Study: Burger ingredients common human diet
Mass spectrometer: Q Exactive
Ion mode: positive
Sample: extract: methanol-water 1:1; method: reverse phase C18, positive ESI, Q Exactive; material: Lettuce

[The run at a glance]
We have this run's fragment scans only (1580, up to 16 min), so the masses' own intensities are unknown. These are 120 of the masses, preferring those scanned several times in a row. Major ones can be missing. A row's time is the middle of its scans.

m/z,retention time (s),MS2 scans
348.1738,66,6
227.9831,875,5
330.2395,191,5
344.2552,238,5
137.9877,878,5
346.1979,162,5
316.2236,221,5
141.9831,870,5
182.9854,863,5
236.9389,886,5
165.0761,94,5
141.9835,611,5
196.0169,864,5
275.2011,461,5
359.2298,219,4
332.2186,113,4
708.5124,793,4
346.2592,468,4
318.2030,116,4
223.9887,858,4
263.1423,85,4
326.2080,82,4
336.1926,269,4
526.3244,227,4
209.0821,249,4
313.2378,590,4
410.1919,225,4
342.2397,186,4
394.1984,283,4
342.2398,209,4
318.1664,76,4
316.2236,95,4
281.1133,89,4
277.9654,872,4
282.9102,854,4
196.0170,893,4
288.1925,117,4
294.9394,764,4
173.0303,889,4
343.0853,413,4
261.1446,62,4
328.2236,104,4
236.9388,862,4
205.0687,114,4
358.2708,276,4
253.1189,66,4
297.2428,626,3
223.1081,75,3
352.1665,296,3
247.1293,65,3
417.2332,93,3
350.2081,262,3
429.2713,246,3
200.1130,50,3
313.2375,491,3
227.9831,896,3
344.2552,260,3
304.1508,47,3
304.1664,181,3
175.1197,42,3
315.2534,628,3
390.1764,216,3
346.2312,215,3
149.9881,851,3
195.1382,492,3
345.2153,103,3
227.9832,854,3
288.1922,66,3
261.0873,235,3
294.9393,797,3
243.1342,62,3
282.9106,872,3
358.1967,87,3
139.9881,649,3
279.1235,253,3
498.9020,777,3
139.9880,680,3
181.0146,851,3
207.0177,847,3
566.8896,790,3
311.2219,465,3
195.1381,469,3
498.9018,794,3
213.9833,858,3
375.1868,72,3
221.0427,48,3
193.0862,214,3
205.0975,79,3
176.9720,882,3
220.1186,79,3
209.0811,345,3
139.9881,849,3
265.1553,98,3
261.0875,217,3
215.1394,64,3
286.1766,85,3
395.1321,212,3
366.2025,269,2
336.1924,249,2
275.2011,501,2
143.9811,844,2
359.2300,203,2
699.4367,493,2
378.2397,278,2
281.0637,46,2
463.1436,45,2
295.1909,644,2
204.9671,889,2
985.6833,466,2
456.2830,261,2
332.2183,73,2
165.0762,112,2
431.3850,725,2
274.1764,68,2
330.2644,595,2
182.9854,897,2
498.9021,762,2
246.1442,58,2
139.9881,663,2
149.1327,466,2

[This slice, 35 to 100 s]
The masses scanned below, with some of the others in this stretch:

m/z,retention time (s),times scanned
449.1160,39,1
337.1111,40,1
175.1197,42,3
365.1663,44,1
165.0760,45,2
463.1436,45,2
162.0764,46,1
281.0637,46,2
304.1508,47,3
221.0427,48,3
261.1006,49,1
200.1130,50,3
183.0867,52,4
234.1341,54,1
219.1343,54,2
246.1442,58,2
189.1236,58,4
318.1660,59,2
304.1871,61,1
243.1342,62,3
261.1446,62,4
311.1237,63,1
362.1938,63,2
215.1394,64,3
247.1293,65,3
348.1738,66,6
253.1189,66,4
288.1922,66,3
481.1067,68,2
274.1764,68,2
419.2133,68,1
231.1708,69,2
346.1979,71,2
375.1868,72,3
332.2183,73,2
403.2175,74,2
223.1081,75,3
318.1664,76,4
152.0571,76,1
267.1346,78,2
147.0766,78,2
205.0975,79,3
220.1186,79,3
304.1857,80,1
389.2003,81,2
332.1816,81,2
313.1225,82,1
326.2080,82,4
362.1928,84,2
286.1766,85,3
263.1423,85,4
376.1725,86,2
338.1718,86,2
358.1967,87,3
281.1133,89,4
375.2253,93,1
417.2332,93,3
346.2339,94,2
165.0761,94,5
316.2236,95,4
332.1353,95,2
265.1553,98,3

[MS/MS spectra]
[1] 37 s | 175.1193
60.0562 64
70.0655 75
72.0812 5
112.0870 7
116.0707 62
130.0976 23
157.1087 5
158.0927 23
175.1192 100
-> [M+H]+, C6H14N4O2, N=C(N)NCCCC(N)C(=O)O, Arginine [level 2].
Peaks: 70.0655 = C4H8N+ loss of C2H7N3O2; 72.0812 = C4H10N+ loss of C2H5N3O2; 112.0870 = C5H10N3+ loss of CH5NO2; 116.0707 = C5H10NO2+ (*CCCC(N)C(=O)O); 130.0976 = C5H12N3O+ loss of CH3NO; 157.1087 = C6H13N4O+ loss of H2O; 158.0927 = C6H12N3O2+ loss of NH3; 175.1192 = precursor

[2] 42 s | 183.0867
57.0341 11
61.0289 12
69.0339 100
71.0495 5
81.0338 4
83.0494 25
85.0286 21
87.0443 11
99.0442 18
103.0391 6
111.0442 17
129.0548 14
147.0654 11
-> [M+H]+ of C6H14O6. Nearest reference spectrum Mannitol, OCC(O)C(O)C(O)C(O)CO; the fit is partial, so an isomer is as likely.
Peaks: 57.0341 = C3H5O+; 61.0289 = C2H5O2+ loss of C4H10O4; 69.0339 = C4H5O+; 71.0495 = C4H7O+; 81.0338 = C5H5O+; 83.0494 = C5H7O+; 85.0286 = C4H5O2+; 87.0443 = C4H7O2+; 99.0442 = C5H7O2+; 103.0391 = C4H7O3+; 111.0442 = C6H7O2+; 129.0548 = C6H9O3+ loss of 3 H2O; 147.0654 = C6H11O4+ loss of 2 H2O

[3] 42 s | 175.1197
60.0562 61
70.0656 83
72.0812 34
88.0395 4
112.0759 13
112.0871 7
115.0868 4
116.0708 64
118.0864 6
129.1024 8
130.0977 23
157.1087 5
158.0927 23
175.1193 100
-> Arginine, C6H14N4O2, [M+H]+, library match (level 2). SMILES N=C(N)NCCCC(N)C(=O)O.
Peaks: 70.0656 = C4H8N+ loss of C2H7N3O2; 72.0812 = C4H10N+ loss of C2H5N3O2; 112.0871 = C5H10N3+ loss of CH5NO2; 115.0868 = C5H11N2O+ loss of CH4N2O; 116.0708 = C5H10NO2+ (*CCCC(N)C(=O)O); 130.0977 = C5H12N3O+ loss of CH3NO; 157.1087 = C6H13N4O+ loss of H2O; 158.0927 = C6H12N3O2+ loss of NH3; 175.1193 = precursor

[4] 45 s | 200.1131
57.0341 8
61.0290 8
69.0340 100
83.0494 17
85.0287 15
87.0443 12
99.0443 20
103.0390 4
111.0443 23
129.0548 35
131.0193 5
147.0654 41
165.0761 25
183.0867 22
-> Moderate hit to Mannitol, OCC(O)C(O)C(O)C(O)CO; C6H14O6 as [M+NH4]+. The formula is firmer than the structure.
Peaks: 57.0341 = C3H5O+; 61.0290 = C2H5O2+; 69.0340 = C4H5O+; 83.0494 = C5H7O+; 85.0287 = C4H5O2+; 87.0443 = C4H7O2+; 99.0443 = C5H7O2+; 103.0390 = C4H7O3+; 111.0443 = C6H7O2+; 129.0548 = C6H9O3+; 147.0654 = C6H11O4+ loss of 2 H2O + NH3; 165.0761 = C6H13O5+ loss of H2O + NH3; 183.0867 = C6H15O6+ loss of NH3

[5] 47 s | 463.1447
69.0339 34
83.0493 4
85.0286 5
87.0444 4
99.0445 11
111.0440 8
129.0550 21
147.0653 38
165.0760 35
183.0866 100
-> Level 4: C19H27O13+.
Peaks: 69.0339 = C4H5O+; 83.0493 = C5H7O+; 85.0286 = C4H5O2+; 87.0444 = C4H7O2+; 99.0445 = C5H7O2+; 111.0440 = C6H7O2+; 129.0550 = C6H9O3+; 147.0653 = C6H11O4+; 165.0760 = C6H13O5+; 183.0866 = C6H15O6+

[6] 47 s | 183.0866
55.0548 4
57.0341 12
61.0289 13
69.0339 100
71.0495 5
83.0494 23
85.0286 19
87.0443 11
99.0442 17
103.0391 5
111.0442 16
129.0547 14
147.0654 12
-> Tentative: Mannitol (C6H14O6, [M+H]+), OCC(O)C(O)C(O)C(O)CO, or a close isomer. Compound class: Organic oxygen compounds / Organooxygen compounds.
Peaks: 55.0548 = C4H7+; 57.0341 = C3H5O+; 61.0289 = C2H5O2+ loss of C4H10O4; 69.0339 = C4H5O+; 71.0495 = C4H7O+; 83.0494 = C5H7O+; 85.0286 = C4H5O2+; 87.0443 = C4H7O2+; 99.0442 = C5H7O2+; 103.0391 = C4H7O3+; 111.0442 = C6H7O2+; 129.0547 = C6H9O3+ loss of 3 H2O; 147.0654 = C6H11O4+ loss of 2 H2O

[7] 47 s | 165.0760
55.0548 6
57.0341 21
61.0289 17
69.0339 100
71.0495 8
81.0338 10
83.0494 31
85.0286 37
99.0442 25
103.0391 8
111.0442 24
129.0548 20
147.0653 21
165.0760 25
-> Composition C6H13O5+; not identified further. Likely class: Organooxygen compounds. Possibly formed in the source.
Peaks: 55.0548 = C4H7+ loss of C2H6O5; 57.0341 = C3H5O+ loss of C3H8O4; 61.0289 = C2H5O2+ loss of C4H8O3; 69.0339 = C4H5O+; 71.0495 = C4H7O+ loss of C2H6O4; 81.0338 = C5H5O+; 83.0494 = C5H7O+; 85.0286 = C4H5O2+; 99.0442 = C5H7O2+; 103.0391 = C4H7O3+ loss of C2H6O2; 111.0442 = C6H7O2+ loss of 3 H2O; 129.0548 = C6H9O3+ loss of 2 H2O; 147.0653 = C6H11O4+ loss of H2O; 165.0760 = precursor

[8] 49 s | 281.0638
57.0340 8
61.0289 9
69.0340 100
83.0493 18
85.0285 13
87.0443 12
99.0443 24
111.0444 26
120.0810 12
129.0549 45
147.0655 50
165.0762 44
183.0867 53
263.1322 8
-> Precursor ion composition C6H18O10P+; no structure assigned.
Peaks: 57.0340 = C3H5O+; 61.0289 = C2H5O2+; 69.0340 = C4H5O+; 83.0493 = C5H7O+; 85.0285 = C4H5O2+; 87.0443 = C4H7O2+; 99.0443 = C5H7O2+; 111.0444 = C6H7O2+; 129.0549 = C6H9O3+; 147.0655 = C6H11O4+; 183.0867 = C6H15O6+ loss of H3PO4

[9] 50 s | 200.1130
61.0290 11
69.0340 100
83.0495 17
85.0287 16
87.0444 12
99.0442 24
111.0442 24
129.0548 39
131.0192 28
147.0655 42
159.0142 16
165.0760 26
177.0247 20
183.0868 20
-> Composition C6H18NO6+; not identified further. Likely class: Organooxygen compounds.
Peaks: 61.0290 = C2H5O2+; 69.0340 = C4H5O+; 83.0495 = C5H7O+; 85.0287 = C4H5O2+; 87.0444 = C4H7O2+; 99.0442 = C5H7O2+; 111.0442 = C6H7O2+; 129.0548 = C6H9O3+; 147.0655 = C6H11O4+ loss of 2 H2O + NH3; 165.0760 = C6H13O5+ loss of H2O + NH3; 183.0868 = C6H15O6+ loss of NH3

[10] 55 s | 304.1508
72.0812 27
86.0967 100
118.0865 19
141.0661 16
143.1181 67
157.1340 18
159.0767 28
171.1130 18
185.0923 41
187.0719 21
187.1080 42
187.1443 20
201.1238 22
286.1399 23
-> Likely formula C12H21N3O6 ([M+H]+, ion C12H22N3O6+).
Peaks: 72.0812 = C4H10N+; 86.0967 = C5H12N+; 118.0865 = C5H12NO2+ loss of C7H10N2O4; 141.0661 = C6H9N2O2+ loss of C6H13NO4; 143.1181 = C7H15N2O+ loss of C5H7NO5; 157.1340 = C8H17N2O+ loss of C4H5NO5; 159.0767 = C6H11N2O3+ loss of C6H11NO3; 171.1130 = C8H15N2O2+ loss of C4H7NO4; 185.0923 = C8H13N2O3+ loss of C4H9NO3; 187.0719 = C7H11N2O4+ loss of C5H11NO2; 187.1080 = C8H15N2O3+ loss of C4H7NO3; 187.1443 = C9H19N2O2+ loss of C3H3NO4; 201.1238 = C9H17N2O3+ loss of C3H5NO3; 286.1399 = C12H20N3O5+ loss of H2O

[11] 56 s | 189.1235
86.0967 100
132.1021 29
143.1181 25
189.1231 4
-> Likely formula C8H16N2O3 ([M+H]+, ion C8H17N2O3+). Likely class: Carboxylic acids and derivatives.
Possible structures for C8H16N2O3 [M+H]+ (probability): Gly-Ile, CCC(C)C(NC(=O)CN)C(=O)O 16%; Gly-Leu, CC(C)CC(NC(=O)CN)C(=O)O 12%; other 72%
Peaks: 86.0967 = C5H12N+ loss of C3H5NO3; 132.1021 = C6H14NO2+ loss of C2H3NO; 143.1181 = C7H15N2O+ loss of CH2O2; 189.1231 = precursor

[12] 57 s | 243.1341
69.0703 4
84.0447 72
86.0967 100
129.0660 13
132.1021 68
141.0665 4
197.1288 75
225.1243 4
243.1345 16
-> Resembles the [M+H]+ spectrum of Pyroglutamylvaline (CC(C)C(NC(=O)C1CCC(=O)N1)C(=O)O, m/z 229.1183); the precursor differs by +CH2. Likely C11H18N2O4, observed as [M+H]+. Suggests one more CH2 (methylated form or homolog). Treat the relationship as a lead only.
Peaks: 69.0703 = C5H9+ loss of C6H10N2O4; 84.0447 = C4H6NO+ loss of C7H13NO3; 86.0967 = C5H12N+ loss of C6H7NO4; 129.0660 = C5H9N2O2+ loss of C6H10O2; 132.1021 = C6H14NO2+ loss of C5H5NO2; 197.1288 = C10H17N2O2+ loss of CH2O2; 225.1243 = C11H17N2O3+ loss of H2O; 243.1345 = precursor

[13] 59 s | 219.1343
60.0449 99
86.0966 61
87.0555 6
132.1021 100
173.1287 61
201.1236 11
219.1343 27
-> Serylleucine, C9H18N2O4, [M+H]+, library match (level 2). SMILES CC(C)CC(NC(=O)C(N)CO)C(=O)O A positional isomer or stereoisomer could give the same spectrum.
Peaks: 60.0449 = C2H6NO+ loss of C7H13NO3; 86.0966 = C5H12N+ loss of C4H7NO4; 87.0555 = C3H7N2O+ loss of C6H12O3; 132.1021 = C6H14NO2+ loss of C3H5NO2; 173.1287 = C8H17N2O2+ loss of CH2O2; 201.1236 = C9H17N2O3+ loss of H2O; 219.1343 = precursor

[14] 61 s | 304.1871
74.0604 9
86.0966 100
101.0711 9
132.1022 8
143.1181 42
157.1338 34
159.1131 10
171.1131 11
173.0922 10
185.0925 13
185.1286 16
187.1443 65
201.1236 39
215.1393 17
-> Likely formula C13H25N3O5 ([M+H]+, ion C13H26N3O5+). Likely class: Polypeptides.
Peaks: 74.0604 = C3H8NO+; 86.0966 = C5H12N+; 101.0711 = C4H9N2O+; 132.1022 = C6H14NO2+ loss of C7H12N2O3; 143.1181 = C7H15N2O+ loss of C6H11NO4; 157.1338 = C8H17N2O+ loss of C5H9NO4; 159.1131 = C7H15N2O2+ loss of C6H11NO3; 171.1131 = C8H15N2O2+ loss of C5H11NO3; 173.0922 = C7H13N2O3+ loss of C6H13NO2; 185.0925 = C8H13N2O3+ loss of C5H13NO2; 185.1286 = C9H17N2O2+ loss of C4H9NO3; 187.1443 = C9H19N2O2+ loss of C4H7NO3; 201.1236 = C9H17N2O3+ loss of C4H9NO2; 215.1393 = C10H19N2O3+ loss of C3H7NO2

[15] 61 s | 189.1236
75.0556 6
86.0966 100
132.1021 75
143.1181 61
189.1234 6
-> Likely formula C8H16N2O3 ([M+H]+, ion C8H17N2O3+). Likely class: Carboxylic acids and derivatives.
Possible structures for C8H16N2O3 [M+H]+ (probability): Gly-Ile, CCC(C)C(NC(=O)CN)C(=O)O 16%; Gly-Leu, CC(C)CC(NC(=O)CN)C(=O)O 12%; other 72%
Peaks: 75.0556 = C2H7N2O+ loss of C6H10O2; 86.0966 = C5H12N+ loss of C3H5NO3; 132.1021 = C6H14NO2+ loss of C2H3NO; 143.1181 = C7H15N2O+ loss of CH2O2; 189.1234 = precursor

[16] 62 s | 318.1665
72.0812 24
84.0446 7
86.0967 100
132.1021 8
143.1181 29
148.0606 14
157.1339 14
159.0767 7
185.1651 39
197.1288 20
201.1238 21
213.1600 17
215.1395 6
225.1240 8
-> Likely formula C13H23N3O6 ([M+H]+, ion C13H24N3O6+). Likely class: Polypeptides.
Peaks: 72.0812 = C4H10N+; 84.0446 = C4H6NO+; 86.0967 = C5H12N+; 132.1021 = C6H14NO2+ loss of C7H10N2O4; 143.1181 = C7H15N2O+ loss of C6H9NO5; 148.0606 = C5H10NO4+ loss of C8H14N2O2; 157.1339 = C8H17N2O+ loss of C5H7NO5; 159.0767 = C6H11N2O3+ loss of C7H13NO3; 185.1651 = C10H21N2O+ loss of C3H3NO5; 197.1288 = C10H17N2O2+ loss of C3H7NO4; 201.1238 = C9H17N2O3+ loss of C4H7NO3; 213.1600 = C11H21N2O2+ loss of C2H3NO4; 215.1395 = C10H19N2O3+ loss of C3H5NO3; 225.1240 = C11H17N2O3+ loss of C2H7NO3

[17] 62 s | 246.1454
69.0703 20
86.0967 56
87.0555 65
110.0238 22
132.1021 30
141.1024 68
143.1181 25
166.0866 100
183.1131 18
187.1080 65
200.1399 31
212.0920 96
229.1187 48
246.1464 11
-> Likely formula C10H19N3O4 ([M+H]+, ion C10H20N3O4+). Likely class: Carboxylic acids and derivatives.
Possible structures for C10H19N3O4 [M+H]+ (probability): Asparaginyl-Isoleucine, CCC(C)C(NC(=O)C(N)CC(N)=O)C(=O)O 18%; Asn-Leu, CC(C)CC(NC(=O)C(N)CC(N)=O)C(=O)O 4%; other 78%
Peaks: 69.0703 = C5H9+ loss of C5H11N3O4; 86.0967 = C5H12N+ loss of C5H8N2O4; 87.0555 = C3H7N2O+ loss of C7H13NO3; 110.0238 = C5H4NO2+; 132.1021 = C6H14NO2+ loss of C4H6N2O2; 141.1024 = C7H13N2O+ loss of C3H7NO3; 143.1181 = C7H15N2O+ loss of C3H5NO3; 166.0866 = C9H12NO2+; 183.1131 = C9H15N2O2+ loss of CH5NO2; 187.1080 = C8H15N2O3+ loss of C2H5NO; 200.1399 = C9H18N3O2+ loss of CH2O2; 229.1187 = C10H17N2O4+ loss of NH3; 246.1464 = precursor

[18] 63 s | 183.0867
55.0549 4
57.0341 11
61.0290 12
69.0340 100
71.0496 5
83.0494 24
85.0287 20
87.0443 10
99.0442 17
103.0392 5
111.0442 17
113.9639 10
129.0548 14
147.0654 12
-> C6H14O6, [M+H]+: Mannitol or an isomer (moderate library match). OCC(O)C(O)C(O)C(O)CO. (Organic oxygen compounds > Organooxygen compounds).
Peaks: 55.0549 = C4H7+; 57.0341 = C3H5O+; 61.0290 = C2H5O2+ loss of C4H10O4; 69.0340 = C4H5O+; 71.0496 = C4H7O+; 83.0494 = C5H7O+; 85.0287 = C4H5O2+; 87.0443 = C4H7O2+; 99.0442 = C5H7O2+; 103.0392 = C4H7O3+; 111.0442 = C6H7O2+; 129.0548 = C6H9O3+ loss of 3 H2O; 147.0654 = C6H11O4+ loss of 2 H2O

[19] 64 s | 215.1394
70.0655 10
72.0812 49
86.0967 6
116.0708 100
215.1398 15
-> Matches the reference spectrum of Valylproline. Formula C10H18N2O3, ion [M+H]+, structure CC(C)C(N)C(=O)N1CCCC1C(=O)O. (Organic acids and derivatives > Carboxylic acids and derivatives).
Peaks: 70.0655 = C4H8N+ pyrrolinium (proline/pyrrolidine immonium); 72.0812 = C4H10N+ valine immonium; 86.0967 = C5H12N+ loss of C5H7NO3; 116.0708 = C5H10NO2+ (*N1CCCC1C(=O)O); 215.1398 = precursor

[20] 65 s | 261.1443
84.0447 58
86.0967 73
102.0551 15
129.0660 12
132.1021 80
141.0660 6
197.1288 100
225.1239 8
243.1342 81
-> Likely formula C11H20N2O5 ([M+H]+, ion C11H21N2O5+). Likely class: Carboxylic acids and derivatives.
Possible structures for C11H20N2O5 [M+H]+ (probability): glutamylisoleucine, CCC(C)C(NC(=O)C(N)CCC(=O)O)C(=O)O 43%; Glu-Leu, CC(C)CC(NC(=O)C(N)CCC(=O)O)C(=O)O 3%; gamma-Glu-Ile, CCC(C)C(NC(=O)CCC(N)C(=O)O)C(=O)O 3%; other 51%
Peaks: 84.0447 = C4H6NO+ loss of C7H15NO4; 86.0967 = C5H12N+ loss of C6H9NO5; 102.0551 = C4H8NO2+ loss of C7H13NO3; 129.0660 = C5H9N2O2+ loss of C6H12O3; 132.1021 = C6H14NO2+ loss of C5H7NO3; 141.0660 = C6H9N2O2+ loss of C5H12O3; 197.1288 = C10H17N2O2+ loss of CH2O2 + H2O; 225.1239 = C11H17N2O3+ loss of 2 H2O; 243.1342 = C11H19N2O4+ loss of H2O

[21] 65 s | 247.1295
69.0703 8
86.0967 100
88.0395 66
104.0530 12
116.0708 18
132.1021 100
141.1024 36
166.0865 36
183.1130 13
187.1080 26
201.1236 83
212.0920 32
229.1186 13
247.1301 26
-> [M+H]+, C10H18N2O5, C(CC(C)C)(NC(=O)C(N)CC(=O)O)C(=O)O, aspartylleucine [level 2] Stereochemistry is not determined. Compound class: Organic acids and derivatives > Carboxylic acids and derivatives.
Peaks: 69.0703 = C5H9+ loss of C5H10N2O5; 86.0967 = C5H12N+ loss of C5H7NO5; 88.0395 = C3H6NO2+ loss of C7H13NO3; 116.0708 = C5H10NO2+ loss of C5H9NO3; 132.1021 = C6H14NO2+ loss of C4H5NO3; 141.1024 = C7H13N2O+ loss of C3H6O4; 166.0865 = C9H12NO2+; 183.1130 = C9H15N2O2+ loss of CH2O2 + H2O; 187.1080 = C8H15N2O3+ loss of C2H4O2; 201.1236 = C9H17N2O3+ loss of CH2O2; 212.0920 = C10H14NO4+ loss of H2O + NH3; 229.1186 = C10H17N2O4+ loss of H2O; 247.1301 = precursor

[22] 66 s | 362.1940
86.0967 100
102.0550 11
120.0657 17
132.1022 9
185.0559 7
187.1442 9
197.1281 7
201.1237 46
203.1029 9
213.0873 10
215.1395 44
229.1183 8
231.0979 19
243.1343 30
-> Likely formula C15H27N3O7 ([M+H]+, ion C15H28N3O7+). Likely class: Polypeptides.
Possible structures for C15H27N3O7 [M+H]+ (probability): Ile-Glu-Thr, CCC(C)C(N)C(=O)NC(CCC(=O)O)C(=O)NC(C(=O)O)C(C)O 25%; Leu-Glu-Thr, CC(C)CC(N)C(=O)NC(CCC(=O)O)C(=O)NC(C(=O)O)C(C)O 5%; other 70%
Peaks: 86.0967 = C5H12N+; 102.0550 = C4H8NO2+; 120.0657 = C4H10NO3+; 132.1022 = C6H14NO2+; 185.0559 = C7H9N2O4+ loss of C8H19NO3; 187.1442 = C9H19N2O2+ loss of C6H9NO5; 197.1281 = C10H17N2O2+ loss of C5H11NO5; 201.1237 = C9H17N2O3+ loss of C6H11NO4; 203.1029 = C8H15N2O4+ loss of C7H13NO3; 213.0873 = C9H13N2O4+ loss of C6H15NO3; 215.1395 = C10H19N2O3+ loss of C5H9NO4; 229.1183 = C10H17N2O4+ loss of C5H11NO3; 231.0979 = C9H15N2O5+ loss of C6H13NO2; 243.1343 = C11H19N2O4+ loss of C4H9NO3

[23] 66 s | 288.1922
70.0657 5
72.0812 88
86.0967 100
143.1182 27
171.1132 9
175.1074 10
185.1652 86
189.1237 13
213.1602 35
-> Likely formula C13H25N3O4 ([M+H]+, ion C13H26N3O4+). Likely class: Polypeptides.
Possible structures for C13H25N3O4 [M+H]+ (probability): Ile-Val-Gly, CCC(C)C(N)C(=O)NC(C(=O)NCC(=O)O)C(C)C 43%; Val-Ile-Gly, CCC(C)C(NC(=O)C(N)C(C)C)C(=O)NCC(=O)O 4%; other 53%
Peaks: 70.0657 = C4H8N+; 72.0812 = C4H10N+; 86.0967 = C5H12N+; 143.1182 = C7H15N2O+ loss of C6H11NO3; 171.1132 = C8H15N2O2+ loss of C5H11NO2; 175.1074 = C7H15N2O3+ loss of C6H11NO; 185.1652 = C10H21N2O+ loss of C3H5NO3; 189.1237 = C8H17N2O3+ loss of C5H9NO; 213.1602 = C11H21N2O2+ loss of C2H5NO2

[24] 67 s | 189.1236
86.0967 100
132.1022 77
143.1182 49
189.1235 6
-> Likely formula C8H16N2O3 ([M+H]+, ion C8H17N2O3+). Likely class: Carboxylic acids and derivatives.
Possible structures for C8H16N2O3 [M+H]+ (probability): Gly-Ile, CCC(C)C(NC(=O)CN)C(=O)O 16%; Gly-Leu, CC(C)CC(NC(=O)CN)C(=O)O 12%; other 72%
Peaks: 86.0967 = C5H12N+ loss of C3H5NO3; 132.1022 = C6H14NO2+ loss of C2H3NO; 143.1182 = C7H15N2O+ loss of CH2O2; 189.1235 = precursor

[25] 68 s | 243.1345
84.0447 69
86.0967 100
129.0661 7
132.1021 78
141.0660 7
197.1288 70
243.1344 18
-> Appears at about the same time as scan 20, and together they fit one molecule, C11H20N2O5, as [M+H]+ there and [M+H-H2O]+ here. That would make the ion C11H19N2O4+.
Peaks: 84.0447 = C4H6NO+ loss of C7H13NO3; 86.0967 = C5H12N+ loss of C6H7NO4; 129.0661 = C5H9N2O2+ loss of C6H10O2; 132.1021 = C6H14NO2+ loss of C5H5NO2; 197.1288 = C10H17N2O2+ loss of CH2O2; 243.1344 = precursor

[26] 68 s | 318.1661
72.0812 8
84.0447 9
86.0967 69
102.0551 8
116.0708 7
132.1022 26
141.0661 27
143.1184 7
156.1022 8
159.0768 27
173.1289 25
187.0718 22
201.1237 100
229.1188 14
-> Likely formula C13H23N3O6 ([M+H]+, ion C13H24N3O6+).
Possible structures for C13H23N3O6 [M+H]+ (probability): Glu-Gly-Ile, CCC(C)C(NC(=O)CNC(=O)C(N)CCC(=O)O)C(=O)O 9%; Glu-Gly-Leu, CC(C)CC(NC(=O)CNC(=O)C(N)CCC(=O)O)C(=O)O 4%; Gly-Glu-Ile, CCC(C)C(NC(=O)C(CCC(=O)O)NC(=O)CN)C(=O)O 4%; Gly-Glu-Leu, CC(C)CC(NC(=O)C(CCC(=O)O)NC(=O)CN)C(=O)O 3%; other 80%
Peaks: 72.0812 = C4H10N+; 84.0447 = C4H6NO+; 86.0967 = C5H12N+; 102.0551 = C4H8NO2+; 116.0708 = C5H10NO2+; 132.1022 = C6H14NO2+ loss of C7H10N2O4; 141.0661 = C6H9N2O2+ loss of C7H15NO4; 143.1184 = C7H15N2O+ loss of C6H9NO5; 156.1022 = C8H14NO2+ loss of C5H10N2O4; 159.0768 = C6H11N2O3+ loss of C7H13NO3; 173.1289 = C8H17N2O2+ loss of C5H7NO4; 187.0718 = C7H11N2O4+ loss of C6H13NO2; 201.1237 = C9H17N2O3+ loss of C4H7NO3; 229.1188 = C10H17N2O4+ loss of C3H7NO2

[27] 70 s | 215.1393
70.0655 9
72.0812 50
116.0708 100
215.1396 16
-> Valylproline, C10H18N2O3, [M+H]+, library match (level 2). SMILES NC(C(=O)N1CCCC1C(=O)O)C(C)C.
Peaks: 70.0655 = C4H8N+ pyrrolinium (proline/pyrrolidine immonium); 72.0812 = C4H10N+ valine immonium; 116.0708 = C5H10NO2+ (*N1CCCC1C(=O)O); 215.1396 = precursor

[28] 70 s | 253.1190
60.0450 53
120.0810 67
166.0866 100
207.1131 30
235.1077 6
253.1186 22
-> Putatively Ser-phe (C12H16N2O4, [M+H]+): NC(CO)C(=O)NC(Cc1ccccc1)C(=O)O.
Peaks: 60.0450 = C2H6NO+ loss of C10H11NO3; 120.0810 = C8H10N+ phenylalanine immonium; 166.0866 = C9H12NO2+ (*NC(Cc1ccccc1)C(=O)O); 207.1131 = C11H15N2O2+ loss of CH2O2; 235.1077 = C12H15N2O3+ loss of H2O; 253.1186 = precursor

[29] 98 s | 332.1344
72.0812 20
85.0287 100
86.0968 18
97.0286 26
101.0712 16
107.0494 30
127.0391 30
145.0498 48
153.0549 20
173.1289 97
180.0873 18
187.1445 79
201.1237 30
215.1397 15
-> Composition C14H22NO8+; not identified further. Likely class: Organooxygen compounds.
Peaks: 85.0287 = C4H5O2+; 97.0286 = C5H5O2+; 107.0494 = C7H7O+; 127.0391 = C6H7O3+; 145.0498 = C6H9O4+ loss of C8H13NO4; 153.0549 = C8H9O3+ loss of C6H13NO5; 180.0873 = C6H14NO5+ loss of C8H8O3

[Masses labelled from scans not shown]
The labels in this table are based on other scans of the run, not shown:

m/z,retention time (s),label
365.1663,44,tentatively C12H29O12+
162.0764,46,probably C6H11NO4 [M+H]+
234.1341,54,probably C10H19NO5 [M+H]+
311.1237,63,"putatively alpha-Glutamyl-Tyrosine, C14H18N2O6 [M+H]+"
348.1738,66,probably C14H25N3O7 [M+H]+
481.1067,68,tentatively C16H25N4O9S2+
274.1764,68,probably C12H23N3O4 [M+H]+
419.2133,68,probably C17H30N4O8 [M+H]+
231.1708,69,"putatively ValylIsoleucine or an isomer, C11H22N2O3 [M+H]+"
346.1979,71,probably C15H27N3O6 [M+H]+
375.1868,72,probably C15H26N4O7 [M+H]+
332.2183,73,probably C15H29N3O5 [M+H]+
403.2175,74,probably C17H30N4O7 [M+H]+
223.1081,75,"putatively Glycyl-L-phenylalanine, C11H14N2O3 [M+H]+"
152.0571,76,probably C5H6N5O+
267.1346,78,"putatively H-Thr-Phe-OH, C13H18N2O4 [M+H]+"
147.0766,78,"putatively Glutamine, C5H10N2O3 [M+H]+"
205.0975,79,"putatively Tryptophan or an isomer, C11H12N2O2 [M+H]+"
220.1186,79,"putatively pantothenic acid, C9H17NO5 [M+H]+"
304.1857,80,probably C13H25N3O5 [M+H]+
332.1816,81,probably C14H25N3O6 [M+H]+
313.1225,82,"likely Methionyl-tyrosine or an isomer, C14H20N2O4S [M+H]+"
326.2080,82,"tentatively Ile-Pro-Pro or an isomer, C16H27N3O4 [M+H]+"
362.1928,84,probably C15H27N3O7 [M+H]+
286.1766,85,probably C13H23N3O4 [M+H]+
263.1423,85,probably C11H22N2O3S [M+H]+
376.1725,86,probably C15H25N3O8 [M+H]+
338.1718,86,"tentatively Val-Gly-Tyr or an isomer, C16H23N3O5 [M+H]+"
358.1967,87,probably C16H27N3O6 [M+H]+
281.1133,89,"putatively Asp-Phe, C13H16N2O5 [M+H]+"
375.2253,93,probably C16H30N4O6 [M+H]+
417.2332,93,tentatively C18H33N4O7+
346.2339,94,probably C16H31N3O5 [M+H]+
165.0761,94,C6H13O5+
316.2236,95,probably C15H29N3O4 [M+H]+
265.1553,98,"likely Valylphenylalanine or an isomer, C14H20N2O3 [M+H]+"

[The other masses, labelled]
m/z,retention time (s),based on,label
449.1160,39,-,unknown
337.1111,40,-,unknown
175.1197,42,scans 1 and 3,"putatively Arginine, C6H14N4O2 [M+H]+"
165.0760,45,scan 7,C6H13O5+
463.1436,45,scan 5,C19H27O13+
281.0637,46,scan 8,C6H18O10P+
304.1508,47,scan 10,probably C12H21N3O6 [M+H]+
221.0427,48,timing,probably [M+K]+ of the molecule that gives 200.1130 (tentatively Mannitol or an isomer)
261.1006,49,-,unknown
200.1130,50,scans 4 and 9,"tentatively Mannitol or an isomer, C6H14O6 [M+NH4]+"
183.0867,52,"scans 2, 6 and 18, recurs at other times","tentatively Mannitol or an isomer, C6H14O6 [M+H]+ (perhaps background, or a peak's tail)"
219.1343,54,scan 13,"putatively Serylleucine or an isomer, C9H18N2O4 [M+H]+"
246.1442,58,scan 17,probably C10H19N3O4 [M+H]+
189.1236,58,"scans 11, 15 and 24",probably C8H16N2O3 [M+H]+
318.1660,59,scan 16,probably C13H23N3O6 [M+H]+
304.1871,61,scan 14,probably C13H25N3O5 [M+H]+
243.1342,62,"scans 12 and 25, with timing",probably [M+H-H2O]+ of the molecule that gives 261.1446 (C11H20N2O5)
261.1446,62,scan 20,probably C11H20N2O5 [M+H]+
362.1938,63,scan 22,probably C15H27N3O7 [M+H]+
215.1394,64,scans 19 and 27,"putatively Valylproline, C10H18N2O3 [M+H]+"
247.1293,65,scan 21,"putatively aspartylleucine or an isomer, C10H18N2O5 [M+H]+"
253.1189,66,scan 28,"putatively Ser-phe, C12H16N2O4 [M+H]+"
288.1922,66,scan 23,probably C13H25N3O4 [M+H]+
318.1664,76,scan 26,probably C13H23N3O6 [M+H]+
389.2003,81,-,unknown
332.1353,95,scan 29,C14H22NO8+

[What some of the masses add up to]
- At 50 s, 2 masses probably come from one molecule, tentatively Mannitol or an isomer (C6H14O6): 200.1130 [M+NH4]+ and 221.0427 [M+K]+.
- At 62 s, 2 masses probably come from one molecule, C11H20N2O5: 261.1446 [M+H]+ and 243.1342 [M+H-H2O]+.